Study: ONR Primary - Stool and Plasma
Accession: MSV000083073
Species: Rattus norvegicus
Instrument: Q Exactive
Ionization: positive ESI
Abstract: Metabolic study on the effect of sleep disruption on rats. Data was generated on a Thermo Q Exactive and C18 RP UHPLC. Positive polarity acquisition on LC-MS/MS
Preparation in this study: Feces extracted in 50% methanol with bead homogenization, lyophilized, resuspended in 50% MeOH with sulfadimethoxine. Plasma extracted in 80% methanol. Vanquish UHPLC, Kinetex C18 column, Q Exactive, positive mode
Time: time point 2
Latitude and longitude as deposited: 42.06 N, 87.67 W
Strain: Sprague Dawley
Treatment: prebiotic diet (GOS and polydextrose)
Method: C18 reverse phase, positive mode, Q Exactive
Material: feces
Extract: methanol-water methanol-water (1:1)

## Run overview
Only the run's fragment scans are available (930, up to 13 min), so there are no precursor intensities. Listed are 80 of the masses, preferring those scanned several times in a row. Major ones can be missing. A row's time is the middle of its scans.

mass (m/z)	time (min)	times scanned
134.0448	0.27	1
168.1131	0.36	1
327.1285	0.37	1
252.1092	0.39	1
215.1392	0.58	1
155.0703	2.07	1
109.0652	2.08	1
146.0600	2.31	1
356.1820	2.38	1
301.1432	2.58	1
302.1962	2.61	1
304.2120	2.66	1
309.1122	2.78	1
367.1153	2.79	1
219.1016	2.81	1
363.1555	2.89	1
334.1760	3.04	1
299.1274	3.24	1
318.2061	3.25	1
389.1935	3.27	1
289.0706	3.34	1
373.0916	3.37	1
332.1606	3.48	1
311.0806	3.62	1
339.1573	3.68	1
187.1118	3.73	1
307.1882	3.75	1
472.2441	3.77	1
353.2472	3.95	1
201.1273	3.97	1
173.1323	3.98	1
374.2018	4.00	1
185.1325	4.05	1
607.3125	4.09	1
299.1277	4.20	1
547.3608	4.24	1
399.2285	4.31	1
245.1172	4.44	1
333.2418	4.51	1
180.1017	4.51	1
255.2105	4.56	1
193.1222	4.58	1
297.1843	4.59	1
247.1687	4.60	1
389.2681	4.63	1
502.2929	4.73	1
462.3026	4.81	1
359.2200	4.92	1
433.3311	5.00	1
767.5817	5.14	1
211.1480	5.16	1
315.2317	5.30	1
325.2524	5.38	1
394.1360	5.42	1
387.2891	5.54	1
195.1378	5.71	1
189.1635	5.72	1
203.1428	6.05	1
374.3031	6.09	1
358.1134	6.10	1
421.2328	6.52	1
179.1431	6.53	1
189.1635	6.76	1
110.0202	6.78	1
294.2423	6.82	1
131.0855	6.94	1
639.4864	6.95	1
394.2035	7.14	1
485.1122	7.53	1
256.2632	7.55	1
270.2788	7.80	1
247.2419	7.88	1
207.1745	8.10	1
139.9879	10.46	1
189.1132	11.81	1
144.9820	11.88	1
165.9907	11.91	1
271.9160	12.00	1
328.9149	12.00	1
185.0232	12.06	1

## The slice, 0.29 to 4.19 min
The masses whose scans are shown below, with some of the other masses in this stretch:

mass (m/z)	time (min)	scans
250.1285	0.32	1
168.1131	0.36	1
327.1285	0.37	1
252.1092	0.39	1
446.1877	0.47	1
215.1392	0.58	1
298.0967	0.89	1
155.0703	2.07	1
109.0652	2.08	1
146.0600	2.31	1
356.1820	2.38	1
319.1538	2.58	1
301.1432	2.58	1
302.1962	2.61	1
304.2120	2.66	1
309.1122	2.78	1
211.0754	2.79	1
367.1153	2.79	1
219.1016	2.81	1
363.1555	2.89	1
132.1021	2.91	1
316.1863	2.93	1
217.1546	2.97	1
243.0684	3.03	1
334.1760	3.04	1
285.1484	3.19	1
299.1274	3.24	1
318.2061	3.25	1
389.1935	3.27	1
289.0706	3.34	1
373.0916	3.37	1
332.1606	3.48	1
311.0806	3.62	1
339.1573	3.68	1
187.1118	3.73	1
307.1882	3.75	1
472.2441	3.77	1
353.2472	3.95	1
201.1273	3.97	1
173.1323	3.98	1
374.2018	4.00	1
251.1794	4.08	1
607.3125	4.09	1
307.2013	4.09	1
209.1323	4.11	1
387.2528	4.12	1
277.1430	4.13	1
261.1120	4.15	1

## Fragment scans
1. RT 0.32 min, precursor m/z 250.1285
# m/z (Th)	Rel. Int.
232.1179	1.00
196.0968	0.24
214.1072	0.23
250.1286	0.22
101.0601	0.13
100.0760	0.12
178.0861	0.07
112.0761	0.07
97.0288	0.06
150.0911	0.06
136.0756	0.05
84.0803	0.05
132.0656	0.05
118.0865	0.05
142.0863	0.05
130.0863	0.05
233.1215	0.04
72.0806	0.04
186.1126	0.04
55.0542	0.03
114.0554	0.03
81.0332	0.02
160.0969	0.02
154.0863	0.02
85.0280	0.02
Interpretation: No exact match. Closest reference: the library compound, CC(CO)NC(C=O)C(O)C(O)C(O)CO ([M+H]+ 238.1285), shifted by +12.0000 (+C). That gives C10H19NO6 ([M+H]+). Treat the relationship as a lead only.
Assigned peaks:
250.1286 = C10H20NO6+ precursor
232.1179 = C10H18NO5+ (H2O lost)
214.1072 = C10H16NO4+ (2 H2O lost)
196.0968 = C10H14NO3+ (3 H2O lost)
186.1126 = C9H16NO3+ (CH2O2 + H2O lost)
178.0861 = C10H12NO2+
154.0863 = C8H12NO2+
150.0911 = C9H12NO+
142.0863 = C7H12NO2+ (C3H8O4 lost)
136.0756 = C8H10NO+
130.0863 = C6H12NO2+ (C4H8O4 lost)
118.0865 = C5H12NO2+ (C5H8O4 lost)
114.0554 = C5H8NO2+ (C5H12O4 lost)
112.0761 = C6H10NO+ (C4H10O5 lost)
100.0760 = C5H10NO+ (C5H10O5 lost)
97.0288 = C5H5O2+
85.0280 = C4H5O2+ (C6H15NO4 lost)
84.0803 = C5H10N+ (C5H10O6 lost)

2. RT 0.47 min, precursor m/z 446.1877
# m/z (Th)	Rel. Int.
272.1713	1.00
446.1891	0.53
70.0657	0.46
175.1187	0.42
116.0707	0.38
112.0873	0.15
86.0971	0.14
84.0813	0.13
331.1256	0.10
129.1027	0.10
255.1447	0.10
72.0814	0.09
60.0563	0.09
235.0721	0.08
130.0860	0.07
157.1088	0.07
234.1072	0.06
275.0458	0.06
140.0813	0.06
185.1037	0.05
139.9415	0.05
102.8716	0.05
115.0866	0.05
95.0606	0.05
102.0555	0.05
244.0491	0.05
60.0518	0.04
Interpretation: C17H28N5O9+; most likely C17H27N5O9 as [M+H]+. No structure assigned. Class: Carboxylic acids and derivatives.
Assigned peaks:
446.1891 = C17H28N5O9+ precursor
331.1256 = C12H19N4O7+ (C5H9NO2 lost)
272.1713 = C11H22N5O3+ (C6H6O6 lost)
235.0721 = C11H11N2O4+
185.1037 = C7H13N4O2+
175.1187 = C6H15N4O2+
157.1088 = C6H13N4O+
140.0813 = C6H10N3O+
130.0860 = C6H12NO2+
129.1027 = C6H13N2O+
116.0707 = C5H10NO2+
115.0866 = C5H11N2O+
112.0873 = C5H10N3+
102.0555 = C4H8NO2+
95.0606 = C5H7N2+
86.0971 = C5H12N+
84.0813 = C5H10N+
72.0814 = C4H10N+
70.0657 = C4H8N+

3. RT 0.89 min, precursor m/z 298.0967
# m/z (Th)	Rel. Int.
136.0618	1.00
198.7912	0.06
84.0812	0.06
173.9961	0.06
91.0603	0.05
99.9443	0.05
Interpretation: C11H16N5O3S+; most likely C11H15N5O3S as [M+H]+. No structure assigned.
Assigned peaks:
173.9961 = C4H4N3O3S+ (C7H12N2 lost)
136.0618 = C5H6N5+ (C6H10O3S lost)
84.0812 = C5H10N+
Possible structures for C11H15N5O3S [M+H]+ (probability):
5'-methylthioadenosine, CSCC1OC(n2cnc3c(N)ncnc32)C(O)C1O, p=25%
none of these, p=75%

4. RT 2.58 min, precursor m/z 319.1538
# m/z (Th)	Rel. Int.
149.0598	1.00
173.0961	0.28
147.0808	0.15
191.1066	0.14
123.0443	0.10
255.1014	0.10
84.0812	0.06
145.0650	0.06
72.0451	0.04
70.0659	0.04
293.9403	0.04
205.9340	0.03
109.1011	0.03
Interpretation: Best ion formula, uncertain: C18H23O5+.
Assigned peaks:
255.1014 = C16H15O3+
191.1066 = C12H15O2+ (C6H8O3 lost)
173.0961 = C12H13O+ (C6H10O4 lost)
149.0598 = C9H9O2+ (C9H14O3 lost)
147.0808 = C10H11O+ (C8H12O4 lost)
145.0650 = C10H9O+ (C8H14O4 lost)
123.0443 = C7H7O2+ (C11H16O3 lost)

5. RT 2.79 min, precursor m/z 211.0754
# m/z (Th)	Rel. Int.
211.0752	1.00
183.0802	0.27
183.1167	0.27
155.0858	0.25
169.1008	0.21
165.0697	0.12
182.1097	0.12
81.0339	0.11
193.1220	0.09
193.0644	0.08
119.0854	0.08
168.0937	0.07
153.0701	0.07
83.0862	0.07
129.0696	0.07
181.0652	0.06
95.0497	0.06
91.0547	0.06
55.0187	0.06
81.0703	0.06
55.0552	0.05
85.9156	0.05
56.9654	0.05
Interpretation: The ion is C14H11O2+.
Assigned peaks:
211.0752 = C14H11O2+ precursor
193.0644 = C14H9O+ (H2O lost)
183.0802 = C13H11O+ (CO lost)
181.0652 = C13H9O+ (CH2O lost)
165.0697 = C13H9+ (CH2O2 lost)
155.0858 = C12H11+ (C2O2 lost)
153.0701 = C12H9+ (C2H2O2 lost)
129.0696 = C10H9+ (C4H2O2 lost)
95.0497 = C6H7O+ (C8H4O lost)
91.0547 = C7H7+ (C7H4O2 lost)
81.0339 = C5H5O+ (C9H6O lost)
55.0187 = C3H3O+ (C11H8O lost)

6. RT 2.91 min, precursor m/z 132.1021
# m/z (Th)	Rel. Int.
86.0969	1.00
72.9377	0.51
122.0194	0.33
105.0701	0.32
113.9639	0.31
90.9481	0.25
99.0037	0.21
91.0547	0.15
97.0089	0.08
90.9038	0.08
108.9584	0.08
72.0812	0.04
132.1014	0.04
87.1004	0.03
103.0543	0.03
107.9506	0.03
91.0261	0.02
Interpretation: The ion is C6H14NO2+. This scan alone may not settle the call. Much of the strong signal is not assigned to this ion.

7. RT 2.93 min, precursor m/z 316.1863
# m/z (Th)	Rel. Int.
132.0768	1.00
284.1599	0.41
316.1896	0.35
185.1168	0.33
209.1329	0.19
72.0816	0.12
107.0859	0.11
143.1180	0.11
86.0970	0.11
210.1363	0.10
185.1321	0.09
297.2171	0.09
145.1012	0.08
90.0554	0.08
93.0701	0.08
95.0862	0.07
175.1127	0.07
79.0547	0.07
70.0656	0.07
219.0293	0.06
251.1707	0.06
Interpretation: Best ion formula, uncertain: C14H26N3O5+. This spectrum alone may not be enough to confirm it.
Assigned peaks:
316.1896 = C14H26N3O5+ precursor
284.1599 = C13H22N3O4+ (CH4O lost)
210.1363 = C11H18N2O2+•
185.1168 = C10H17O3+ (C4H9N3O2 lost)
175.1127 = C12H15O+
145.1012 = C11H13+
143.1180 = C7H15N2O+ (C7H11NO4 lost)
132.0768 = C4H10N3O2+ (C10H16O3 lost)
107.0859 = C8H11+
95.0862 = C7H11+
93.0701 = C7H9+
90.0554 = C3H8NO2+
86.0970 = C5H12N+
79.0547 = C6H7+
72.0816 = C4H10N+
70.0656 = C4H8N+

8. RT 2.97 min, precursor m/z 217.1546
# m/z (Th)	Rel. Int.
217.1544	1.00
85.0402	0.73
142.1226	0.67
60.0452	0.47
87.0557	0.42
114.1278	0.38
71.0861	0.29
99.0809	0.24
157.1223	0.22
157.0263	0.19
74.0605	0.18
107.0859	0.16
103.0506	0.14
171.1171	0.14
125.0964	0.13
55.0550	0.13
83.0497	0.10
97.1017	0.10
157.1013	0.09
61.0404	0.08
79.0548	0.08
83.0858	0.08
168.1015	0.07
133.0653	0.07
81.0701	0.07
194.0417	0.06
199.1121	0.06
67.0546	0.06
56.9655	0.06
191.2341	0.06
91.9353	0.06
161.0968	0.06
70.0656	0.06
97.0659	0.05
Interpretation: C10H21N2O3+; most likely C10H20N2O3 as [M+H]+. No structure assigned.
Assigned peaks:
217.1544 = C10H21N2O3+ precursor
168.1015 = C9H14NO2+
157.1223 = C9H17O2+ (CH4N2O lost)
142.1226 = C8H16NO+ (C2H5NO2 lost)
125.0964 = C8H13O+ (C2H8N2O2 lost)
114.1278 = C7H16N+ (C3H5NO3 lost)
107.0859 = C8H11+
103.0506 = C3H7N2O2+ (C7H14O lost)
99.0809 = C6H11O+ (C4H10N2O2 lost)
97.1017 = C7H13+ (C3H8N2O3 lost)
87.0557 = C3H7N2O+ (C7H14O2 lost)
85.0402 = C3H5N2O+ (C7H16O2 lost)
83.0858 = C6H11+ (C4H10N2O3 lost)
83.0497 = C5H7O+ (C5H14N2O2 lost)
81.0701 = C6H9+ (C4H12N2O3 lost)
79.0548 = C6H7+
74.0605 = C3H8NO+ (C7H13NO2 lost)
71.0861 = C5H11+ (C5H10N2O3 lost)
70.0656 = C4H8N+ (C6H13NO3 lost)
67.0546 = C5H7+ (C5H14N2O3 lost)
60.0452 = C2H6NO+ (C8H15NO2 lost)
55.0550 = C4H7+ (C6H14N2O3 lost)

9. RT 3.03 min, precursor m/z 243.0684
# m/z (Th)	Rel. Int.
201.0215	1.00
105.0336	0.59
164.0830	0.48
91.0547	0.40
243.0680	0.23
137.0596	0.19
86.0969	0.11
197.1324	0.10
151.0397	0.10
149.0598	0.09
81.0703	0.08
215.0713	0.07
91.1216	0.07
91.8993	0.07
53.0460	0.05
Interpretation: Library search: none. No formula scored well. Precursor loses C3H6 to 201.0215. Fragments with one fitting formula: 91.0547 C7H7+, 81.0703 C6H9+. Commonly read as 91.0547 (benzyl or tropylium), though other structures fit.

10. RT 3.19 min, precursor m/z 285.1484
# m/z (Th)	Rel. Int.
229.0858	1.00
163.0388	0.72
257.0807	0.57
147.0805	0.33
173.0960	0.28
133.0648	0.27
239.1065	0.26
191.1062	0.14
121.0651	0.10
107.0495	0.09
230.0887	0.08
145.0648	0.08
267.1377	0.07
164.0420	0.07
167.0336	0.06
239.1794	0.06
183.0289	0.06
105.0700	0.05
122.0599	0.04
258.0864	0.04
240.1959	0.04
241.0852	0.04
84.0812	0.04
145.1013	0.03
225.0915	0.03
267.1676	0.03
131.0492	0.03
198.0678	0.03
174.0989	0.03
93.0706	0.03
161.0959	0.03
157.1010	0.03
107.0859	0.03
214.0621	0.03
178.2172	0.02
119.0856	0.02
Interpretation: C18H21O3+; most likely C18H20O3 as [M+H]+. No structure assigned.
Assigned peaks:
267.1377 = C18H19O2+ (H2O lost)
239.1065 = C16H15O2+ (C2H6O lost)
229.0858 = C14H13O3+ (C4H8 lost)
191.1062 = C12H15O2+ (C6H6O lost)
173.0960 = C12H13O+ (C6H8O2 lost)
163.0388 = C9H7O3+ (C9H14 lost)
147.0805 = C10H11O+ (C8H10O2 lost)
145.0648 = C10H9O+ (C8H12O2 lost)
133.0648 = C9H9O+ (C9H12O2 lost)
121.0651 = C8H9O+ (C10H12O2 lost)
107.0495 = C7H7O+ (C11H14O2 lost)
105.0700 = C8H9+ (C10H12O3 lost)
Possible structures for C18H20O3 [M+H]+ (probability):
CC1c2cc(CCCO)ccc2OC1c1ccc(O)cc1, p=11%
none of these, p=89%

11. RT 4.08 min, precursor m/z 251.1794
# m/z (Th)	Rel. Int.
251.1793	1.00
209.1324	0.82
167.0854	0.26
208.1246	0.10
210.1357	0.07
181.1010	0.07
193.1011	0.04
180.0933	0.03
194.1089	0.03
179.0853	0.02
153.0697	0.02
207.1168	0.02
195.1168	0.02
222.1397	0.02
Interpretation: The ion is C19H23+.
Assigned peaks:
251.1793 = C19H23+ precursor
209.1324 = C16H17+ (C3H6 lost)
208.1246 = C16H16+•
193.1011 = C15H13+ (C4H10 lost)
181.1010 = C14H13+ (C5H10 lost)
167.0854 = C13H11+ (C6H12 lost)

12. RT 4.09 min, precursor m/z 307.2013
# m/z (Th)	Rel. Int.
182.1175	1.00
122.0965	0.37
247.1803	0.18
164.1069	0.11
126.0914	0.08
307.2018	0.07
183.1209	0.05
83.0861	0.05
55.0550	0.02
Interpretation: Best ion formula, uncertain: C17H27N2O3+.
Assigned peaks:
307.2018 = C17H27N2O3+ precursor
247.1803 = C15H23N2O+ (C2H4O2 lost)
182.1175 = C10H16NO2+ (C7H11NO lost)
164.1069 = C10H14NO+ (C7H13NO2 lost)
126.0914 = C7H12NO+ (C10H15NO2 lost)
122.0965 = C8H12N+ (C9H15NO3 lost)
83.0861 = C6H11+

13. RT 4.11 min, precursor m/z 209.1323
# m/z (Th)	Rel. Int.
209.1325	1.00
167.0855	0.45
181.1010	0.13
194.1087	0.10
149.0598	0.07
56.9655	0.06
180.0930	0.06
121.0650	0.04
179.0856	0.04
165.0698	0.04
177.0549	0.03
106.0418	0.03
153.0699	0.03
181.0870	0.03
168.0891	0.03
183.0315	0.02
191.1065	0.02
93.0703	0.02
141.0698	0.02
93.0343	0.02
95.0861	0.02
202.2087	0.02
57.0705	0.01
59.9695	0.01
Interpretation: The ion is C16H17+.
Assigned peaks:
209.1325 = C16H17+ precursor
194.1087 = C15H14+•
181.1010 = C14H13+ (C2H4 lost)
180.0930 = C14H12+•
179.0856 = C14H11+ (C2H6 lost)
167.0855 = C13H11+ (C3H6 lost)
165.0698 = C13H9+ (C3H8 lost)
153.0699 = C12H9+ (C4H8 lost)
93.0703 = C7H9+ (C9H8 lost)

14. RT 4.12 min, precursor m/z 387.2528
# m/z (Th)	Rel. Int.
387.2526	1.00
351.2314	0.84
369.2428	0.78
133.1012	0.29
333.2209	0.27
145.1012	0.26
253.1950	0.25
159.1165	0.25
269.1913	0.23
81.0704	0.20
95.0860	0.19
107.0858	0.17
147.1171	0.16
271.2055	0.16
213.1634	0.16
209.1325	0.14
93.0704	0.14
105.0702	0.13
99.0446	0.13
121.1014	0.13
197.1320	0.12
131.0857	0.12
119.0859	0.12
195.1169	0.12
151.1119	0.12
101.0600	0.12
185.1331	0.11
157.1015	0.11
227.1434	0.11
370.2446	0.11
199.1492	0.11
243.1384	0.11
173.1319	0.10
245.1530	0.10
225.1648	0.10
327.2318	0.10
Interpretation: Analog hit: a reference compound | CC(CCC(=O)O)C1CCC2C3CC(=O)C4CC(O)CCC4(C)C3CCC12C | [M+H-H2O]+ | delta +13.9793 | +O -H2. That gives C24H35O4+. The link is tentative.
Assigned peaks:
387.2526 = C24H35O4+ precursor
369.2428 = C24H33O3+ (H2O lost)
351.2314 = C24H31O2+ (2 H2O lost)
333.2209 = C24H29O+ (3 H2O lost)
245.1530 = C16H21O2+ (C8H14O2 lost)
243.1384 = C16H19O2+ (C8H16O2 lost)
227.1434 = C16H19O+ (C8H16O3 lost)
225.1648 = C17H21+ (C7H14O4 lost)
213.1634 = C16H21+ (C8H14O4 lost)
199.1492 = C15H19+ (C9H16O4 lost)
197.1320 = C15H17+ (C9H18O4 lost)
185.1331 = C14H17+
173.1319 = C13H17+
159.1165 = C12H15+
157.1015 = C12H13+
151.1119 = C10H15O+
147.1171 = C11H15+
145.1012 = C11H13+
133.1012 = C10H13+
131.0857 = C10H11+
121.1014 = C9H13+
119.0859 = C9H11+
107.0858 = C8H11+
105.0702 = C8H9+
95.0860 = C7H11+

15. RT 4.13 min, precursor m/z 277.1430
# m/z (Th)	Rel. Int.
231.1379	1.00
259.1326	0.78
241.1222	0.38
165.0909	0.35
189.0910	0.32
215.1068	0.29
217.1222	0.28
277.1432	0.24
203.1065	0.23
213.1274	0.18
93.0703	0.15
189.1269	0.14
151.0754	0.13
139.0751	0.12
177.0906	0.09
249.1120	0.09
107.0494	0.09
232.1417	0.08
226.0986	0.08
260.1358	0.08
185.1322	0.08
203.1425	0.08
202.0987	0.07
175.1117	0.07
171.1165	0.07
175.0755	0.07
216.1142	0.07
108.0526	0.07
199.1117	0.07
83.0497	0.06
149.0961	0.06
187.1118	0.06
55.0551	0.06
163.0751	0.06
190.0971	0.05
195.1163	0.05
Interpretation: C16H21O4+; most likely C16H20O4 as [M+H]+. No structure assigned.
Assigned peaks:
277.1432 = C16H21O4+ precursor
259.1326 = C16H19O3+ (H2O lost)
249.1120 = C14H17O4+ (C2H4 lost)
241.1222 = C16H17O2+ (2 H2O lost)
231.1379 = C15H19O2+ (CH2O2 lost)
217.1222 = C14H17O2+ (C2H4O2 lost)
215.1068 = C14H15O2+ (C2H6O2 lost)
213.1274 = C15H17O+ (CH2O2 + H2O lost)
203.1425 = C14H19O+ (C2H2O3 lost)
203.1065 = C13H15O2+ (C3H6O2 lost)
199.1117 = C14H15O+ (C2H6O3 lost)
195.1163 = C15H15+
189.1269 = C13H17O+ (C3H4O3 lost)
189.0910 = C12H13O2+ (C4H8O2 lost)
187.1118 = C13H15O+ (C3H6O3 lost)
185.1322 = C14H17+ (C2H4O4 lost)
177.0906 = C11H13O2+ (C5H8O2 lost)
175.1117 = C12H15O+ (C4H6O3 lost)
175.0755 = C11H11O2+ (C5H10O2 lost)
171.1165 = C13H15+ (C3H6O4 lost)
165.0909 = C10H13O2+ (C6H8O2 lost)
163.0751 = C10H11O2+ (C6H10O2 lost)
151.0754 = C9H11O2+ (C7H10O2 lost)
149.0961 = C10H13O+ (C6H8O3 lost)
139.0751 = C8H11O2+ (C8H10O2 lost)
107.0494 = C7H7O+ (C9H14O3 lost)
93.0703 = C7H9+ (C9H12O4 lost)
83.0497 = C5H7O+ (C11H14O3 lost)
55.0551 = C4H7+
Possible structures (probability):
CC1=C(C)C(=O)C(CCC2(C)CCC(=O)O2)=C(C)C1=O as [M+H]+, p=21%
CC(=CCC1=C(C)C(=O)C(C)=C(C)C1=O)CCC(=O)O as [M+H]+, p=16%
Tocopheronic acid, CC1=C(C)C(=O)C(CCC(C)(O)CCC(=O)O)=C(C)C1=O as [M+H-H2O]+, p=7%
none of these, p=56%

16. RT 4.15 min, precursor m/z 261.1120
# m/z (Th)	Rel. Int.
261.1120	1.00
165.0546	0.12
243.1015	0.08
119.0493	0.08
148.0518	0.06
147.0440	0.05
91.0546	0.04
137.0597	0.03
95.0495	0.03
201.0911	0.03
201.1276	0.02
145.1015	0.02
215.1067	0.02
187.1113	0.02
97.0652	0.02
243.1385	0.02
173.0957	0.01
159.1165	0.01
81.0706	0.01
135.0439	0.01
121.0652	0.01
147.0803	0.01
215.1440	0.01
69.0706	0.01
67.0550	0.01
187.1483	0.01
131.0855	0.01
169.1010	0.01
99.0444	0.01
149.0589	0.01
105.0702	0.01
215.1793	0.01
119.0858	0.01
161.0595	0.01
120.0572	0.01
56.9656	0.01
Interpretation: The ion is C15H17O4+.
Assigned peaks:
261.1120 = C15H17O4+ precursor
243.1015 = C15H15O3+ (H2O lost)
215.1067 = C14H15O2+ (CH2O2 lost)
201.0911 = C13H13O2+ (C2H4O2 lost)
187.1113 = C13H15O+ (C2H2O3 lost)
173.0957 = C12H13O+ (C3H4O3 lost)
169.1010 = C13H13+ (C2H4O4 lost)
165.0546 = C9H9O3+ (C6H8O lost)
161.0595 = C10H9O2+ (C5H8O2 lost)
159.1165 = C12H15+ (C3H2O4 lost)
149.0589 = C9H9O2+ (C6H8O2 lost)
148.0518 = C9H8O2+•
147.0803 = C10H11O+ (C5H6O3 lost)
147.0440 = C9H7O2+ (C6H10O2 lost)
145.1015 = C11H13+ (C4H4O4 lost)
137.0597 = C8H9O2+ (C7H8O2 lost)
135.0439 = C8H7O2+ (C7H10O2 lost)
131.0855 = C10H11+ (C5H6O4 lost)
121.0652 = C8H9O+ (C7H8O3 lost)
119.0858 = C9H11+ (C6H6O4 lost)
119.0493 = C8H7O+ (C7H10O3 lost)
105.0702 = C8H9+ (C7H8O4 lost)
99.0444 = C5H7O2+ (C10H10O2 lost)
97.0652 = C6H9O+ (C9H8O3 lost)
95.0495 = C6H7O+ (C9H10O3 lost)
91.0546 = C7H7+ (C8H10O4 lost)
81.0706 = C6H9+ (C9H8O4 lost)
69.0706 = C5H9+ (C10H8O4 lost)
67.0550 = C5H7+ (C10H10O4 lost)

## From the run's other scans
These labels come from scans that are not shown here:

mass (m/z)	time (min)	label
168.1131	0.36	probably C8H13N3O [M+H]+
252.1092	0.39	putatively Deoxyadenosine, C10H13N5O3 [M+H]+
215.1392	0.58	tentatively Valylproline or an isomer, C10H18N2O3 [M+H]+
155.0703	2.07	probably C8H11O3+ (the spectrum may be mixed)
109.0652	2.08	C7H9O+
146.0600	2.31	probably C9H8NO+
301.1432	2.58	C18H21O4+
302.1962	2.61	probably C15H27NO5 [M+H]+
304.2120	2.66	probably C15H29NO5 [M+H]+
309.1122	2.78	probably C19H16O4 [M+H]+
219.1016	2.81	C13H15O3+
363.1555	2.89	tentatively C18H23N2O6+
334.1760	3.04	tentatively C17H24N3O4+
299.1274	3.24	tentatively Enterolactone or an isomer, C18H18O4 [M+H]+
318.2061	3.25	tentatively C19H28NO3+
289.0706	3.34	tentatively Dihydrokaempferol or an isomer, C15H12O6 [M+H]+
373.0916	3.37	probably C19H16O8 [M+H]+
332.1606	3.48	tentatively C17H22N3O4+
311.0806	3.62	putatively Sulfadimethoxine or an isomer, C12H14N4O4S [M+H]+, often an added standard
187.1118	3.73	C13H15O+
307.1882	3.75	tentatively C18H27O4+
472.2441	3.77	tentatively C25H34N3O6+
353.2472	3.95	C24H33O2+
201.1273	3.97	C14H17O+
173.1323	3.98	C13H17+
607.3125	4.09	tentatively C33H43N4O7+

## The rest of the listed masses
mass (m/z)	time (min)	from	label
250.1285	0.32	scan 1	probably C10H19NO6 [M+H]+
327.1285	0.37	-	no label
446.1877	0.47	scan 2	probably C17H27N5O9 [M+H]+
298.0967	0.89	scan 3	probably C11H15N5O3S [M+H]+
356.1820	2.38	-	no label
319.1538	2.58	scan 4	tentatively C18H23O5+
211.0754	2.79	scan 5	C14H11O2+
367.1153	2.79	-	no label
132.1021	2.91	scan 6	probably C6H14NO2+ (the spectrum may be mixed)
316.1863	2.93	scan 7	tentatively C14H26N3O5+
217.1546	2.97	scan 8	probably C10H20N2O3 [M+H]+
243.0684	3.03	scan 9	no label
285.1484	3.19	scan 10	probably C18H20O3 [M+H]+
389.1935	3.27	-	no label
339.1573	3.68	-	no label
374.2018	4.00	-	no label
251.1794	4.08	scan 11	C19H23+
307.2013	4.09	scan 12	tentatively C17H27N2O3+
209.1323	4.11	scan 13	C16H17+
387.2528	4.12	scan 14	C24H35O4+
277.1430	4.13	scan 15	probably C16H20O4 [M+H]+
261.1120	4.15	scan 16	C15H17O4+